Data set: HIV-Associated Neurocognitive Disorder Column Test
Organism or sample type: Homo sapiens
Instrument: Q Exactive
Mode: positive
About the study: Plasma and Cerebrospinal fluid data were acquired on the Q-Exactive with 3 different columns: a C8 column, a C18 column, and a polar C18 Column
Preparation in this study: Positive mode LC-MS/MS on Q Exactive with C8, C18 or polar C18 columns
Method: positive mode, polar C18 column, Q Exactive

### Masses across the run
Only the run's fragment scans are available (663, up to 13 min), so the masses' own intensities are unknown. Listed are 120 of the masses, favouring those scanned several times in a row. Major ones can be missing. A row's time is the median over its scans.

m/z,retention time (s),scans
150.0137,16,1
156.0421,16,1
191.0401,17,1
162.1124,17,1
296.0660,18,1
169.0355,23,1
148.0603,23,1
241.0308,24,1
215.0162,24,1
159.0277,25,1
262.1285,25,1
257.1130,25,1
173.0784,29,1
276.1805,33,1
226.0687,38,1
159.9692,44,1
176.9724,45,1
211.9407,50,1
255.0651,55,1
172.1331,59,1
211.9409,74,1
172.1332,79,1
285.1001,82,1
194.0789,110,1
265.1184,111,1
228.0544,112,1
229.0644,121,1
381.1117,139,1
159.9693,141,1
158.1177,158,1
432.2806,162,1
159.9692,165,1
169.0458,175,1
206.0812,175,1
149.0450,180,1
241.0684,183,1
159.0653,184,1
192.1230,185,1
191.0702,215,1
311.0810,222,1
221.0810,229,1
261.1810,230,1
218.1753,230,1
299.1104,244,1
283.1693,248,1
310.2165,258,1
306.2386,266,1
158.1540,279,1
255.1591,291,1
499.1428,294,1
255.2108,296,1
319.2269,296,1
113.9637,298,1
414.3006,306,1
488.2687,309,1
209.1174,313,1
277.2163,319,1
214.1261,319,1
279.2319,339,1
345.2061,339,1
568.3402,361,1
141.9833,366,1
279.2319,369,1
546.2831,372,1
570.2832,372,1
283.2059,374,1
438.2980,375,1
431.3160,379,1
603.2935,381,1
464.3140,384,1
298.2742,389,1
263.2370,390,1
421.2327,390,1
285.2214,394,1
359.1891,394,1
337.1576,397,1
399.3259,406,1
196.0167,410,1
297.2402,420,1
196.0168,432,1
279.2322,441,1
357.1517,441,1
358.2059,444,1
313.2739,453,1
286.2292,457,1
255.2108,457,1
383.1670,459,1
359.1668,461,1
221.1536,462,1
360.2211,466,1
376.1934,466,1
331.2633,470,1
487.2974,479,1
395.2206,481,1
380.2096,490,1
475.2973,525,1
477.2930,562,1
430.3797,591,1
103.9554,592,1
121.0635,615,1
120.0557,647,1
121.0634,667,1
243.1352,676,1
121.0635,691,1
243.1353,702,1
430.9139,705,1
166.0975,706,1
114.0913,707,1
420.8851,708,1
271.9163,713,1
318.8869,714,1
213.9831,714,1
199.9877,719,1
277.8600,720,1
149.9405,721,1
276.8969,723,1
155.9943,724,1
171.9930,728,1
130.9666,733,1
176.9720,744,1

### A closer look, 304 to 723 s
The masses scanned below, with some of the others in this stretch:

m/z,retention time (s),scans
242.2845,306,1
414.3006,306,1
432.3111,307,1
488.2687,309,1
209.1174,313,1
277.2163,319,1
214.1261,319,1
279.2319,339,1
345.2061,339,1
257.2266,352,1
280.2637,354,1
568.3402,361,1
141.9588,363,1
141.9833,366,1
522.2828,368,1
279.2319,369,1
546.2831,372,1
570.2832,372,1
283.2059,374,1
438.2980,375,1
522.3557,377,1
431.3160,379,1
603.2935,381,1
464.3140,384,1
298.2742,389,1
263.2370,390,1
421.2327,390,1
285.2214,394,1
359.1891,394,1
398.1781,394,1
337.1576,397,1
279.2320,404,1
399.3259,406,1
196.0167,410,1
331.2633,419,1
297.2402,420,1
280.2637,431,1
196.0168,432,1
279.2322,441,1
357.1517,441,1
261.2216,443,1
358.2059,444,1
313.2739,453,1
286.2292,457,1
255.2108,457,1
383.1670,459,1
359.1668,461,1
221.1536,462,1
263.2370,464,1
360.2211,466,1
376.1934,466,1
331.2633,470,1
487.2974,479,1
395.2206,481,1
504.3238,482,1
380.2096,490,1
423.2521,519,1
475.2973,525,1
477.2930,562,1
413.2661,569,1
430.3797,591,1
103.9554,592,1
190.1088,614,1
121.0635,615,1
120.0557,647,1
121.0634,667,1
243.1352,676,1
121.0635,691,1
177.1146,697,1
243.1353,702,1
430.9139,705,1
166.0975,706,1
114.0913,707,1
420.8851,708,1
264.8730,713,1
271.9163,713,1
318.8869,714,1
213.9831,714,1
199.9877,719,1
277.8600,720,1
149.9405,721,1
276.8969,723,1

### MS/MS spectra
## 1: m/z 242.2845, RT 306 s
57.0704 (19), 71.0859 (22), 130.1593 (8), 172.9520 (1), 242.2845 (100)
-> Ion formula C16H36N+; adduct and structure open. Estimated probability 1.00. Class: Organonitrogen compounds.
Annotated peaks: 57.0704 C4H9+ loss of C12H27N; 71.0859 C5H11+ loss of C11H25N; 130.1593 C8H20N+ loss of C8H16; 242.2845 C16H36N+ (precursor)

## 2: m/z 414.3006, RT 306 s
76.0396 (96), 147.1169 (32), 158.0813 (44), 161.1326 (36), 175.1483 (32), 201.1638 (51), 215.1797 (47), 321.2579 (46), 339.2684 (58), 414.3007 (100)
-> Ion formula C26H40NO3+; adduct and structure open. Estimated probability 1.00. Class: Steroids and steroid derivatives.
Annotated peaks: 76.0396 C2H6NO2+; 147.1169 C11H15+; 158.0813 C7H12NO3+; 161.1326 C12H17+; 175.1483 C13H19+; 201.1638 C15H21+; 215.1797 C16H23+ loss of C10H17NO3; 321.2579 C24H33+ loss of C2H7NO3; 339.2684 C24H35O+ loss of C2H5NO2; 414.3007 C26H40NO3+ (precursor)

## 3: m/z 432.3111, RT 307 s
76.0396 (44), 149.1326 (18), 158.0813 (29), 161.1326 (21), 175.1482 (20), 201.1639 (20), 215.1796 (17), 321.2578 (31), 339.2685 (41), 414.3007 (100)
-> [M+H-H2O]+, C26H43NO5, CC(CCC(=O)NCC(=O)O)C1CCC2C3C(O)CC4CC(O)CCC4(C)C3CCC12C, Glycoursodeoxycholic acid [level 2].
Annotated peaks: 76.0396 C2H6NO2+; 149.1326 C11H17+; 158.0813 C7H12NO3+; 161.1326 C12H17+; 175.1482 C13H19+; 201.1639 C15H21+; 215.1796 C16H23+; 321.2578 C24H33+; 339.2685 C24H35O+ loss of C2H7NO3; 414.3007 C26H40NO3+ loss of H2O

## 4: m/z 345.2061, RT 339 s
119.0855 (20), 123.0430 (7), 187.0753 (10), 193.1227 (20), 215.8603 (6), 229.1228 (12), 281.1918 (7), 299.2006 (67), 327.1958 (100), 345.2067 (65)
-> Tentatively 11-Nor-9-carboxy-.DELTA.9-THC, CCCCCc1cc(O)c2c(c1)OC(C)(C)C1CCC(C(=O)O)=CC21 (C21H28O4, [M+H]+). Estimated probability 0.62. Class: Benzopyrans.
Ranked candidates for C21H28O4 [M+H]+: 11-Nor-9-carboxy-.DELTA.9-THC, CCCCCc1cc(O)c2c(c1)OC(C)(C)C1CCC(C(=O)O)=CC21: 62%; C=C(C)C1CCC(C(=O)O)=CC1c1c(O)cc(CCCCC)cc1O: 8%; something else: 30%
Annotated peaks: 119.0855 C9H11+; 187.0753 C12H11O2+ loss of C9H18O2; 193.1227 C12H17O2+ loss of C9H12O2; 229.1228 C15H17O2+ loss of C6H12O2; 299.2006 C20H27O2+ loss of CH2O2; 327.1958 C21H27O3+ loss of H2O; 345.2067 C21H29O4+ (precursor)

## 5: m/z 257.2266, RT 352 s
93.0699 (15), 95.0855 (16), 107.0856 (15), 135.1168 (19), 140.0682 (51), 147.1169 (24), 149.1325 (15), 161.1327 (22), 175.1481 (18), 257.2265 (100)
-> Ion formula C19H29+; adduct and structure open. Estimated probability 0.99.
Ranked candidates: Androstenol, CC12C=CCC1C1CCC3CC(O)CCC3(C)C1CC2 as [M+H-H2O]+: 15%; Androstane-3,17-diol, CC12CCC3C(CCC4CC(O)CCC43C)C1CCC2O as [M+H-2H2O]+: 9%; CC12CCCCC1=CCC1C2CCC2(C)C(O)CCC12 as [M+H-H2O]+: 4%; CC12CCCC1C1=CC=C3CCCCC3(C)C1CC2 as [M+H]+: 4%; something else: 68%
Annotated peaks: 93.0699 C7H9+ loss of C12H20; 95.0855 C7H11+ loss of C12H18; 107.0856 C8H11+ loss of C11H18; 135.1168 C10H15+ loss of C9H14; 147.1169 C11H15+ loss of C8H14; 149.1325 C11H17+ loss of C8H12; 161.1327 C12H17+ loss of C7H12; 175.1481 C13H19+ loss of C6H10; 257.2265 C19H29+ (precursor)

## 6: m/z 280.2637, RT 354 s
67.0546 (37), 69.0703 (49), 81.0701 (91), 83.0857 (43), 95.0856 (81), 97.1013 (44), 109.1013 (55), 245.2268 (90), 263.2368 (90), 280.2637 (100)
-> Ion formula C18H34NO+; adduct and structure open. Estimated probability 1.00.
Annotated peaks: 67.0546 C5H7+; 69.0703 C5H9+; 81.0701 C6H9+ loss of C12H25NO; 83.0857 C6H11+ loss of C12H23NO; 95.0856 C7H11+ loss of C11H23NO; 97.1013 C7H13+ loss of C11H21NO; 109.1013 C8H13+ loss of C10H21NO; 245.2268 C18H29+ loss of H2O + NH3; 263.2368 C18H31O+ loss of NH3; 280.2637 C18H34NO+ (precursor)

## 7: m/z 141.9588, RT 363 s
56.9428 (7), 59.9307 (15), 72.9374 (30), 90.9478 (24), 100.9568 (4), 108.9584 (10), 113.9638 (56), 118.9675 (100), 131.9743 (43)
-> Reads as inorganic or metal-containing ion. Estimated probability 0.80.

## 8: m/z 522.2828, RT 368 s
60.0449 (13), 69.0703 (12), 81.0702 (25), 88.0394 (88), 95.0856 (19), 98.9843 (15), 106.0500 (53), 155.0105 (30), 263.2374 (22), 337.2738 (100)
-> A weak lead: LPS 18:2, C24H44NO9P, [M+H]+. Estimated probability 0.66.
Annotated peaks: 60.0449 C2H6NO+; 69.0703 C5H9+; 81.0702 C6H9+; 88.0394 C3H6NO2+; 95.0856 C7H11+; 98.9843 H4O4P+; 106.0500 C3H8NO3+; 155.0105 C3H8O5P+; 263.2374 C18H31O+; 337.2738 C21H37O3+ loss of C3H8NO6P

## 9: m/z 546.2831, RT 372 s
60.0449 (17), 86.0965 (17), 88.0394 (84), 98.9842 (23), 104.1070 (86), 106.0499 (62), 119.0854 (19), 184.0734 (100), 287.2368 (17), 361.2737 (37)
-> A weak lead: LPS 20:4, C26H44NO9P, [M+H]+. Estimated probability 0.62.
Annotated peaks: 60.0449 C2H6NO+; 86.0965 C5H12N+; 88.0394 C3H6NO2+; 98.9842 H4O4P+; 104.1070 C5H14NO+; 106.0499 C3H8NO3+; 119.0854 C9H11+; 184.0734 C5H15NO4P+; 287.2368 C20H31O+; 361.2737 C23H37O3+ loss of C3H8NO6P

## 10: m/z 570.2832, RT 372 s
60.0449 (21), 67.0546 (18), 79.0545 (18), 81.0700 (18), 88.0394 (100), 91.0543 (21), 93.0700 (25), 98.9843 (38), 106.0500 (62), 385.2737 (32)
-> A weak lead: LPS 22:6, C28H44NO9P, [M+H]+. Estimated probability 0.59.
Annotated peaks: 60.0449 C2H6NO+; 67.0546 C5H7+; 79.0545 C6H7+; 81.0700 C6H9+; 88.0394 C3H6NO2+; 91.0543 C7H7+; 93.0700 C7H9+; 98.9843 H4O4P+; 106.0500 C3H8NO3+; 385.2737 C25H37O3+ loss of C3H8NO6P

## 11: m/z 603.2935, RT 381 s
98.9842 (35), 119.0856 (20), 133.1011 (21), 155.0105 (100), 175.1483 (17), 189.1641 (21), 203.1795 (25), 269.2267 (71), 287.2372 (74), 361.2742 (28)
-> Best ion formula, uncertain: C29H48O11P+. Estimated probability 0.69.
Annotated peaks: 98.9842 H4O4P+; 119.0856 C9H11+; 133.1011 C10H13+; 155.0105 C3H8O5P+; 175.1483 C13H19+; 189.1641 C14H21+; 203.1795 C15H23+; 269.2267 C20H29+; 287.2372 C20H31O+; 361.2742 C23H37O3+

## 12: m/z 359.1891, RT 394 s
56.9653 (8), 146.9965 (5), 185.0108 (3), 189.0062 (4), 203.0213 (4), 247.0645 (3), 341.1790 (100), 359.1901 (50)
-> Reads as metal adduct ion. Estimated probability 0.57.

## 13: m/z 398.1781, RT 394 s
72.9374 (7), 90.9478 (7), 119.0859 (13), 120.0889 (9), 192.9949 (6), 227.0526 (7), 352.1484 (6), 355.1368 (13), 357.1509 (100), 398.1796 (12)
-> Low-mass fragments fit 119.0859 C9H11+.

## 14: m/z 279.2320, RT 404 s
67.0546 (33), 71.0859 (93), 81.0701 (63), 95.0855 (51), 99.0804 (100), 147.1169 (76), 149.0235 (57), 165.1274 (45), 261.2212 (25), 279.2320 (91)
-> Ion formula C18H31O2+; adduct and structure open. Estimated probability 1.00. Class: Fatty Acyls.
Annotated peaks: 67.0546 C5H7+; 71.0859 C5H11+; 81.0701 C6H9+ loss of C12H22O2; 95.0855 C7H11+ loss of C11H20O2; 99.0804 C6H11O+ loss of C12H20O; 147.1169 C11H15+ loss of C7H16O2; 165.1274 C11H17O+ loss of C7H14O; 261.2212 C18H29O+ loss of H2O; 279.2320 C18H31O2+ (precursor)

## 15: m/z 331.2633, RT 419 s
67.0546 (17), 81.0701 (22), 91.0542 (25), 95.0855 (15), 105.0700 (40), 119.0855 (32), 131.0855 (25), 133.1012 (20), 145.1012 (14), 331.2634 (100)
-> C22H35O2+; most likely C22H34O2 as [M+H]+. No structure assigned. Estimated probability 0.81. Class: Fatty Acyls.
Annotated peaks: 67.0546 C5H7+; 81.0701 C6H9+; 91.0542 C7H7+; 95.0855 C7H11+; 105.0700 C8H9+; 119.0855 C9H11+; 131.0855 C10H11+; 133.1012 C10H13+ loss of C12H22O2; 145.1012 C11H13+ loss of C11H22O2; 331.2634 C22H35O2+ (precursor)

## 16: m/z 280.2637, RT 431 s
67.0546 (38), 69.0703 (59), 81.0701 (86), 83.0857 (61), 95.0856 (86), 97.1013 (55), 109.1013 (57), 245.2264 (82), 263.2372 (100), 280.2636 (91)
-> Ion formula C18H34NO+; adduct and structure open. Estimated probability 1.00. Class: Fatty Acyls.
Annotated peaks: 67.0546 C5H7+; 69.0703 C5H9+; 81.0701 C6H9+ loss of C12H25NO; 83.0857 C6H11+ loss of C12H23NO; 95.0856 C7H11+ loss of C11H23NO; 97.1013 C7H13+ loss of C11H21NO; 109.1013 C8H13+ loss of C10H21NO; 245.2264 C18H29+ loss of H2O + NH3; 263.2372 C18H31O+ loss of NH3; 280.2636 C18H34NO+ (precursor)

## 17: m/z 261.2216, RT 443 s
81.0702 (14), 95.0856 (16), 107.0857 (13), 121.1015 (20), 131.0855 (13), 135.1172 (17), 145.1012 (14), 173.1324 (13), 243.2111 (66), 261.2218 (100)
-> A weak lead: FA 18:3, C18H30O2, [M+H-H2O]+. Estimated probability 0.54.
Annotated peaks: 81.0702 C6H9+ loss of C12H20O; 95.0856 C7H11+ loss of C11H18O; 107.0857 C8H11+ loss of C10H18O; 121.1015 C9H13+ loss of C9H16O; 131.0855 C10H11+ loss of C8H18O; 135.1172 C10H15+ loss of C8H14O; 145.1012 C11H13+ loss of C7H16O; 173.1324 C13H17+ loss of C5H12O; 243.2111 C18H27+ loss of H2O; 261.2218 C18H29O+ (precursor)

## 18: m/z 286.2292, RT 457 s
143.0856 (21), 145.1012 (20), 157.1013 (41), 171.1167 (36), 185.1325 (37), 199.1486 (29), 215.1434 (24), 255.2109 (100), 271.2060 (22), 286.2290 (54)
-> Low-mass fragments fit 171.1167 C13H15+, 157.1013 C12H13+, 145.1012 C11H13+, 143.0856 C11H11+.

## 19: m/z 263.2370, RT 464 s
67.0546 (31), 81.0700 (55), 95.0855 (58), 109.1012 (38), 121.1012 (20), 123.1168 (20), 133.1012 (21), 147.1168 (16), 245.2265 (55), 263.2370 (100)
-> Ion formula C18H31O+; adduct and structure open. Estimated probability 1.00.
Annotated peaks: 67.0546 C5H7+ loss of C13H24O; 81.0700 C6H9+ loss of C12H22O; 95.0855 C7H11+ loss of C11H20O; 109.1012 C8H13+ loss of C10H18O; 121.1012 C9H13+ loss of C9H18O; 123.1168 C9H15+ loss of C9H16O; 133.1012 C10H13+ loss of C8H18O; 147.1168 C11H15+ loss of C7H16O; 245.2265 C18H29+ loss of H2O; 263.2370 C18H31O+ (precursor)

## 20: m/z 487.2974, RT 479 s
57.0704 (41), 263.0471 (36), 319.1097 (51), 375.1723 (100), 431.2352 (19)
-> Tentatively CC(C)(C)c1cc2c(c(C(C)(C)C)c1)OP(=O)(O)Oc1c(cc(C(C)(C)C)cc1C(C)(C)C)C2 (C29H43O4P, [M+H]+). Estimated probability 0.53.
Ranked candidates for C29H43O4P [M+H]+: CC(C)(C)c1cc2c(c(C(C)(C)C)c1)OP(=O)(O)Oc1c(cc(C(C)(C)C)cc1C(C)(C)C)C2: 53%; CC(C)(C)c1ccc2c(C(C)(C)C)c1Cc1c(C(C)(C)C)ccc(c1C(C)(C)C)OP(=O)(O)O2: 4%; COP1(=O)Oc2c(cc(C(C)(C)C)cc2C(C)(C)C)-c2cc(C(C)(C)C)cc(C(C)(C)C)c2O1: 4%; CC(C)(C)c1cc2c(c(C(C)(C)C)c1)Cc1c(cc(C(C)(C)C)cc1C(C)(C)C)OP(=O)(O)O2: 4%; something else: 35%
Annotated peaks: 57.0704 C4H9+; 263.0471 C13H12O4P+; 319.1097 C17H20O4P+ loss of C12H24; 375.1723 C21H28O4P+ loss of C8H16; 431.2352 C25H36O4P+ loss of C4H8

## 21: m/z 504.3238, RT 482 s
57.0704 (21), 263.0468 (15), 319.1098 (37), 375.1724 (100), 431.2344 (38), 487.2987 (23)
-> Appears at about the same time as scan 20, and together they fit one molecule, C29H43O4P, as [M+H]+ there and [M+NH4]+ here. Tentatively CC(C)(C)c1cc2c(c(C(C)(C)C)c1)OP(=O)(O)Oc1c(cc(C(C)(C)C)cc1C(C)(C)C)C2 (C29H43O4P, [M+NH4]+). Estimated probability 0.63.
Ranked candidates for C29H43O4P [M+NH4]+: CC(C)(C)c1cc2c(c(C(C)(C)C)c1)OP(=O)(O)Oc1c(cc(C(C)(C)C)cc1C(C)(C)C)C2: 63%; something else: 37%
Annotated peaks: 57.0704 C4H9+; 263.0468 C13H12O4P+; 319.1098 C17H20O4P+ loss of C12H27N; 375.1724 C21H28O4P+ loss of C8H19N; 431.2344 C25H36O4P+ loss of C4H11N; 487.2987 C29H44O4P+ loss of NH3

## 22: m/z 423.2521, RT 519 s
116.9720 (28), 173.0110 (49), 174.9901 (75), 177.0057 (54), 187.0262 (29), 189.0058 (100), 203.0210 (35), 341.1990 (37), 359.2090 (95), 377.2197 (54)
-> Unknown.

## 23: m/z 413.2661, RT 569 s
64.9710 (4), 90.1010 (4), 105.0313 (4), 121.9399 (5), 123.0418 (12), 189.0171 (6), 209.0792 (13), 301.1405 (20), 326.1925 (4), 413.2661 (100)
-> [M+Na]+ of C24H38O4; a weak lead is Dioctyl Phthalate, CCCCCCCCOC(=O)c1ccccc1C(=O)OCCCCCCCC or something close to it. Estimated probability 0.55. Class: Benzene and substituted derivatives.
Annotated peaks: 105.0313 C5H6NaO+; 123.0418 C5H8NaO2+; 209.0792 C9H14NaO4+; 301.1405 C16H22NaO4+ loss of C8H16; 413.2661 C24H38NaO4+ (precursor)

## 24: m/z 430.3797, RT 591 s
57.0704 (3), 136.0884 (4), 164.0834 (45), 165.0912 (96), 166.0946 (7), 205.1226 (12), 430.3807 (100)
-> Low-mass fragments fit 165.0912 C10H13O2+. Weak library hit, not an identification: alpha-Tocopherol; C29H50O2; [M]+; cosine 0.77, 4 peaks.

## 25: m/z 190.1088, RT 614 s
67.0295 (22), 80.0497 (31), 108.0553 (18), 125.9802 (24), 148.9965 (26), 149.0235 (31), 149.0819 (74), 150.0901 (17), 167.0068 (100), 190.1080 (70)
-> Ion formula C9H12N5+; adduct and structure open. Estimated probability 0.95.
Annotated peaks: 67.0295 C3H3N2+ loss of C6H9N3; 80.0497 C5H6N+ loss of C4H6N4; 108.0553 C5H6N3+ loss of C4H6N2; 149.0819 C7H9N4+ loss of C2H3N; 150.0901 C7H10N4+•; 190.1080 C9H12N5+ (precursor)

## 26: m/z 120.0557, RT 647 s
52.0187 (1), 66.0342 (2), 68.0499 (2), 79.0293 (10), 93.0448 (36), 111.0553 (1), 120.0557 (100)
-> Ion formula C6H6N3+; adduct and structure open. Estimated probability 1.00.
Annotated peaks: 66.0342 C4H4N+ loss of C2H2N2; 79.0293 C4H3N2+ loss of C2H3N; 93.0448 C5H5N2+ loss of HCN; 120.0557 C6H6N3+ (precursor)

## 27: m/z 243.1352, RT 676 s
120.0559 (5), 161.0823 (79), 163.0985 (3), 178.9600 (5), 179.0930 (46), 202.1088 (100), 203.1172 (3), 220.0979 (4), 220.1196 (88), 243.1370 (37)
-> Ion formula C12H15N6+; adduct and structure open. This ion alone may not settle the call. Estimated probability 0.98.
Annotated peaks: 120.0559 C6H6N3+ loss of C6H9N3; 161.0823 C8H9N4+ loss of C4H6N2; 202.1088 C10H12N5+ loss of C2H3N; 243.1370 C12H15N6+ (precursor)

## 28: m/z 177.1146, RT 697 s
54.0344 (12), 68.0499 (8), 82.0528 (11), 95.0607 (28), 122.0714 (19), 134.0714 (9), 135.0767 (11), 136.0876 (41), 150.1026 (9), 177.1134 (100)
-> Precursor loses HCN to 150.1026. Low-mass fragments fit 150.1026 C8H12N3+, 134.0714 C7H8N3+, 122.0714 C6H8N3+, 95.0607 C5H7N2+, 68.0499 C4H6N+.

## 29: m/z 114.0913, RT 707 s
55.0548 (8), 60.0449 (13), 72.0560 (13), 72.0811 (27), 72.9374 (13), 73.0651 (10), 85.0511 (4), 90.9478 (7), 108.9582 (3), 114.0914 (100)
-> Ion formula C6H12NO+; adduct and structure open. Estimated probability 0.99.
Annotated peaks: 55.0548 C4H7+ loss of C2H5NO; 60.0449 C2H6NO+ loss of C4H6; 72.0811 C4H10N+ loss of C2H2O; 73.0651 C4H9O+ loss of C2H3N; 114.0914 C6H12NO+ (precursor)

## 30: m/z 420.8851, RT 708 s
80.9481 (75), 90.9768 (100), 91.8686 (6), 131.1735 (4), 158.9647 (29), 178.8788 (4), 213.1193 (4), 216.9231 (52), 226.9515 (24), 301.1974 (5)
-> Reads as inorganic or metal-containing ion. Estimated probability 0.80.

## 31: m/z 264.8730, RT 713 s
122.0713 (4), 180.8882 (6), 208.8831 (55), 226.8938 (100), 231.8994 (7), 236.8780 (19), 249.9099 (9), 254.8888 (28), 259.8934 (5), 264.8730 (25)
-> Reads as inorganic or metal-containing ion. Estimated probability 0.80.

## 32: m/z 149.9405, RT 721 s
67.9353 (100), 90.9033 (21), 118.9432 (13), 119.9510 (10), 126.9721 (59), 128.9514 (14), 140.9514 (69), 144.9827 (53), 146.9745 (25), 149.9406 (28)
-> Reads as inorganic or metal-containing ion. Estimated probability 0.80.

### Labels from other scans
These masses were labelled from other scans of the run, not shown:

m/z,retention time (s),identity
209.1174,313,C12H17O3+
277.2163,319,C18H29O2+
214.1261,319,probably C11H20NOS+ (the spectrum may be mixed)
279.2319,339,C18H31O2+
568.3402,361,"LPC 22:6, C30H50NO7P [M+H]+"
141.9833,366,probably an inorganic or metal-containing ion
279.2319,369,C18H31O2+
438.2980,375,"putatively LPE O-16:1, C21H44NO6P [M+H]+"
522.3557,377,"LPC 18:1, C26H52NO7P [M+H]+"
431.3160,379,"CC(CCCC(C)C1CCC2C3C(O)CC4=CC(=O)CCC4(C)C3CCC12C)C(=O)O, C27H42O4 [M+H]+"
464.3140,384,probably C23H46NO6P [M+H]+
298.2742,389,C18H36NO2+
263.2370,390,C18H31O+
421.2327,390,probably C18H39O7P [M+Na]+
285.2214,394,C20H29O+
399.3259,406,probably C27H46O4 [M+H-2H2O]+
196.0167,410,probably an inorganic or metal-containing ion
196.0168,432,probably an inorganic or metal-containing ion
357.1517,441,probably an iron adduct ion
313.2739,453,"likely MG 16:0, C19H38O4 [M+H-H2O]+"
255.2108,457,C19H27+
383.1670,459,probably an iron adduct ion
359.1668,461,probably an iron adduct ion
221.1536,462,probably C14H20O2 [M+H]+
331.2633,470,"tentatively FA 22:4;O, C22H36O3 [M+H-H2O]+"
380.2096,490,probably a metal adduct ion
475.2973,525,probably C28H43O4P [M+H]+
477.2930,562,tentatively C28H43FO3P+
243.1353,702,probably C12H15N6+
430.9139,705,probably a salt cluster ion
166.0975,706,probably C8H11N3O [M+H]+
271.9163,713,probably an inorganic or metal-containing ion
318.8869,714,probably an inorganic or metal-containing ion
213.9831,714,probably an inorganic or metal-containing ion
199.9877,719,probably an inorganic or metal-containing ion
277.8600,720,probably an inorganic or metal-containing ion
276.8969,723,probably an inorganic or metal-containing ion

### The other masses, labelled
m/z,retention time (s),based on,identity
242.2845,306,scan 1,C16H36N+
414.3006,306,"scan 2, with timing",probably [M+H-2H2O]+ of the molecule that gives 432.3111 (putatively Glycoursodeoxycholic acid)
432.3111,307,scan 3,"putatively Glycoursodeoxycholic acid, C26H43NO5 [M+H-H2O]+"
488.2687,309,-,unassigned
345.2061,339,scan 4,"tentatively 11-Nor-9-carboxy-.DELTA.9-THC, C21H28O4 [M+H]+"
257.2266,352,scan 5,C19H29+
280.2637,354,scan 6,C18H34NO+
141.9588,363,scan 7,probably an inorganic or metal-containing ion
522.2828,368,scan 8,"tentatively LPS 18:2, C24H44NO9P [M+H]+"
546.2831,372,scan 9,"tentatively LPS 20:4, C26H44NO9P [M+H]+"
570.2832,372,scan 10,"tentatively LPS 22:6, C28H44NO9P [M+H]+"
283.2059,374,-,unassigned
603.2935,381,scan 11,tentatively C29H48O11P+
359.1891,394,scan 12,probably a metal adduct ion
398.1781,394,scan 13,unassigned
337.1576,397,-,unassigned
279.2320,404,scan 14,C18H31O2+
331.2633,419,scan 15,probably C22H34O2 [M+H]+
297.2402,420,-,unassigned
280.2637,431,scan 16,C18H34NO+
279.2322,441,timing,probably [M+H]+ of the molecule that gives 261.2216 (tentatively FA 18:3)
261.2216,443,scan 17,"tentatively FA 18:3, C18H30O2 [M+H-H2O]+"
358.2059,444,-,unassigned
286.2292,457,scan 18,unassigned
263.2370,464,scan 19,C18H31O+
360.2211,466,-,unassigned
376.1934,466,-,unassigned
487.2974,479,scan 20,"tentatively CC(C)(C)c1cc2c(c(C(C)(C)C)c1)OP(=O)(O)Oc1c(cc(C(C)(C)C)cc1C(C)(C)C)C2, C29H43O4P [M+H]+, usually a lab contaminant"
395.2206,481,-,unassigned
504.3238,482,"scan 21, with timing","probably [M+NH4]+ of the molecule that gives 487.2974 (C29H43O4P), usually a lab contaminant"
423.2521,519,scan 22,unassigned
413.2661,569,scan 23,"tentatively Dioctyl Phthalate or an isomer, C24H38O4 [M+Na]+, usually a lab contaminant"
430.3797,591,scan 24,unassigned
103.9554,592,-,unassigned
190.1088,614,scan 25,C9H12N5+
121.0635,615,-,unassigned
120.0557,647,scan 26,C6H6N3+
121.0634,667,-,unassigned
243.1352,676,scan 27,probably C12H15N6+
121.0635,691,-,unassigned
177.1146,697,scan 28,unassigned
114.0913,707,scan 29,C6H12NO+
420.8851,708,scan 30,probably an inorganic or metal-containing ion
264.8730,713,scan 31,probably an inorganic or metal-containing ion
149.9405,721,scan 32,probably an inorganic or metal-containing ion

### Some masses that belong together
- At 307 s, 2 masses probably come from one molecule, putatively Glycoursodeoxycholic acid (C26H43NO5): 432.3111 [M+H-H2O]+ and 414.3006 [M+H-2H2O]+.
- At 443 s, 2 masses probably come from one molecule, tentatively FA 18:3 (C18H30O2): 261.2216 [M+H-H2O]+ and 279.2322 [M+H]+.
- At 479 s, 2 masses probably come from one molecule, tentatively CC(C)(C)c1cc2c(c(C(C)(C)C)c1)OP(=O)(O)Oc1c(cc(C(C)(C)C)cc1C(C)(C)C)C2 (C29H43O4P), usually a lab contaminant: 487.2974 [M+H]+ and 504.3238 [M+NH4]+.